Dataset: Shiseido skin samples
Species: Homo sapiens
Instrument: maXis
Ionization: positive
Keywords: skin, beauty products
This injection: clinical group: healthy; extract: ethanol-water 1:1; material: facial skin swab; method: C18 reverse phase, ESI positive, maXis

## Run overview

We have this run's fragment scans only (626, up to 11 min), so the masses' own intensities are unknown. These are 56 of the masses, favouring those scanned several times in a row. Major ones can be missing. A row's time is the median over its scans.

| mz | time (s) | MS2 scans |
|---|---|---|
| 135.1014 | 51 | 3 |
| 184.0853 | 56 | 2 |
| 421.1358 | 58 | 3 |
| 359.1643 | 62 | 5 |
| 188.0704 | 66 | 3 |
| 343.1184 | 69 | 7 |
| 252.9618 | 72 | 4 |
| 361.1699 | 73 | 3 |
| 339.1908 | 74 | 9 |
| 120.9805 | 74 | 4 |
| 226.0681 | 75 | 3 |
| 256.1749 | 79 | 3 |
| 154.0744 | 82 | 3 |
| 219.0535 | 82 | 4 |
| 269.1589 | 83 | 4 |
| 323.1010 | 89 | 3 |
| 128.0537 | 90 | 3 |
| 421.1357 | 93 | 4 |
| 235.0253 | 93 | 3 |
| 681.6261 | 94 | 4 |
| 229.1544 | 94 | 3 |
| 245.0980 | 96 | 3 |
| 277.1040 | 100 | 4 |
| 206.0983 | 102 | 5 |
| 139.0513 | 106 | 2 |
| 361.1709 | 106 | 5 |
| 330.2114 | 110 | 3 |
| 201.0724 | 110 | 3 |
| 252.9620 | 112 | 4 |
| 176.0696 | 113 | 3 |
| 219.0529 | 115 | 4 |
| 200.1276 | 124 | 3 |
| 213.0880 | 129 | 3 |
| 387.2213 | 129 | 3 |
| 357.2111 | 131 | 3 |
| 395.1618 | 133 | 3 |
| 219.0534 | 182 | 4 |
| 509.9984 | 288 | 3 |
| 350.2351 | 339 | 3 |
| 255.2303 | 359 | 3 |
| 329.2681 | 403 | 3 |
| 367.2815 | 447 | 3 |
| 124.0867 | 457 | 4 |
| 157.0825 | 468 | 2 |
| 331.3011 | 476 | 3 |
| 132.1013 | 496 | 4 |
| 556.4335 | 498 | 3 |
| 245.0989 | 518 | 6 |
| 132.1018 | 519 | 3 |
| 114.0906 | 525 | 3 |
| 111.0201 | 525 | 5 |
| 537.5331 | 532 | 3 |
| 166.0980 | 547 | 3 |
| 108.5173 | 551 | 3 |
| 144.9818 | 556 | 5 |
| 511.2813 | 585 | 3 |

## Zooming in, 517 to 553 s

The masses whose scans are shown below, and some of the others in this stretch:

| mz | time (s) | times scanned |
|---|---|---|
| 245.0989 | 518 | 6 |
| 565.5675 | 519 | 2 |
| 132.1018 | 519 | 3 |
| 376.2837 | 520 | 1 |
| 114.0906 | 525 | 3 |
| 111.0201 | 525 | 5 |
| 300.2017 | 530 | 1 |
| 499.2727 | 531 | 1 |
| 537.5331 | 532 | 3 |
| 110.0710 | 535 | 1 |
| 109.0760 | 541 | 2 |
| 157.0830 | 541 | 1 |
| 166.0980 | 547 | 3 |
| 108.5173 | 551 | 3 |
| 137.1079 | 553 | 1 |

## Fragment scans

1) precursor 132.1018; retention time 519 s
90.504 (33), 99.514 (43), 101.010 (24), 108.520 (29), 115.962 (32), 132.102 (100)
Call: Ion formula C6H14NO2+; adduct and structure open. A better scan would help confirm this. Much of the strong signal is not assigned to this ion.

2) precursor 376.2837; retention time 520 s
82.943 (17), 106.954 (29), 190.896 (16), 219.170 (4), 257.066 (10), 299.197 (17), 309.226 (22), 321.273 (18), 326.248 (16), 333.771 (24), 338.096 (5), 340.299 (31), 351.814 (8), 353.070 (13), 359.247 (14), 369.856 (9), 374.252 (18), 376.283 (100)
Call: Best ion formula, uncertain: C23H38NO3+. A better scan would help confirm this.

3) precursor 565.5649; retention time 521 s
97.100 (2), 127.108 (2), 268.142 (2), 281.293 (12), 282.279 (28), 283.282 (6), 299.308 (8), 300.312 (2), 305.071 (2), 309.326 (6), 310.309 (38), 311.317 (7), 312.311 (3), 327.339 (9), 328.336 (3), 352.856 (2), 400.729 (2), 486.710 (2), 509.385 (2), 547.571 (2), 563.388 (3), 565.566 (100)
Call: Likely N-[2-(hexadecanoylamino)ethyl]octadecanamide, CCCCCCCCCCCCCCCCCC(=O)NCCNC(=O)CCCCCCCCCCCCCCC or a close isomer (C36H72N2O2, [M+H]+).
Annotated peaks:
- 565.566 C36H73N2O2+ precursor
- 327.339 C20H43N2O+
- 310.309 C20H40NO+
- 309.326 C20H41N2+
- 299.308 C18H39N2O+
- 282.279 C18H36NO+
- 281.293 C18H37N2+
- 97.100 C7H13+

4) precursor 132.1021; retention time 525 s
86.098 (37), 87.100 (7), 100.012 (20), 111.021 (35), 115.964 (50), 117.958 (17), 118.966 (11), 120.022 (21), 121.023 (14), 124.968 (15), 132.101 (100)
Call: Likely formula C6H13NO2 ([M+H]+, ion C6H14NO2+). Much of the strong signal is not assigned to this ion.

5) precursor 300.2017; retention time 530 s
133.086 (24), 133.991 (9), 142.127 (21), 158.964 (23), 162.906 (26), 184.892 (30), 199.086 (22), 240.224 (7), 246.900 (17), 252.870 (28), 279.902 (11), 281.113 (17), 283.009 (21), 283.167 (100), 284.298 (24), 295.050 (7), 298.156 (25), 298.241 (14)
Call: Best ion formula, uncertain: C12H30NO7+. A better scan would help confirm this. Much of the strong signal is not assigned to this ion.

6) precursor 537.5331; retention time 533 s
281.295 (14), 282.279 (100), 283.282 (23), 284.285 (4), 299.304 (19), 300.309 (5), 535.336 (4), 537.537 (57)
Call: Tentatively N-[2-(hexadecanoylamino)ethyl]hexadecanamide, CCCCCCCCCCCCCCCC(=O)NCCNC(=O)CCCCCCCCCCCCCCC or a related isomer (C34H68N2O2, [M+H]+). Likely class: Fatty Acyls.
Annotated peaks:
- 537.537 C34H69N2O2+ precursor
- 299.304 C18H39N2O+
- 282.279 C18H36NO+
- 281.295 C18H37N2+

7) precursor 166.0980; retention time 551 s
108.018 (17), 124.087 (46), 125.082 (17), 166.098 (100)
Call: Likely formula C8H11N3O ([M+H]+, ion C8H12N3O+). A better scan would help confirm this.
Structure candidates for C8H11N3O [M+H]+, most likely first:
- 31% N-(4,6-dimethylpyrimidin-2-yl)acetamide, CC(=O)Nc1nc(C)cc(C)n1
- 4% N-(2,4-diaminophenyl)acetamide, CC(=O)Nc1ccc(N)cc1N
- 65% none of these
Annotated peaks:
- 166.098 C8H12N3O+ precursor
- 124.087 C6H10N3+
- 108.018 C4H2N3O+

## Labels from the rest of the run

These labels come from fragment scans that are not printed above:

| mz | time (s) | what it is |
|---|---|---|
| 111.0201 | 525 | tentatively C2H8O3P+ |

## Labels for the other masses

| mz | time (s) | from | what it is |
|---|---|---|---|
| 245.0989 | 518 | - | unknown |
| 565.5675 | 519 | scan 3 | likely N-[2-(hexadecanoylamino)ethyl]octadecanamide or an isomer, C36H72N2O2 [M+H]+, usually a lab contaminant |
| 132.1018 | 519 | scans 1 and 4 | probably C6H13NO2 [M+H]+ (the spectrum may be mixed) |
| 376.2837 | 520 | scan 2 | tentatively C23H38NO3+ |
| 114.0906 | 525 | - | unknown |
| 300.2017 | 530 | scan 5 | tentatively C12H30NO7+ (the spectrum may be mixed) |
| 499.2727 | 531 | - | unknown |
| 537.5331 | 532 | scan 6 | tentatively N-[2-(hexadecanoylamino)ethyl]hexadecanamide or an isomer, C34H68N2O2 [M+H]+, usually a lab contaminant |
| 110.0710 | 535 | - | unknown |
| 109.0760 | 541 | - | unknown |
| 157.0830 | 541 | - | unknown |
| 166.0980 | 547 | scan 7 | probably C8H11N3O [M+H]+ |
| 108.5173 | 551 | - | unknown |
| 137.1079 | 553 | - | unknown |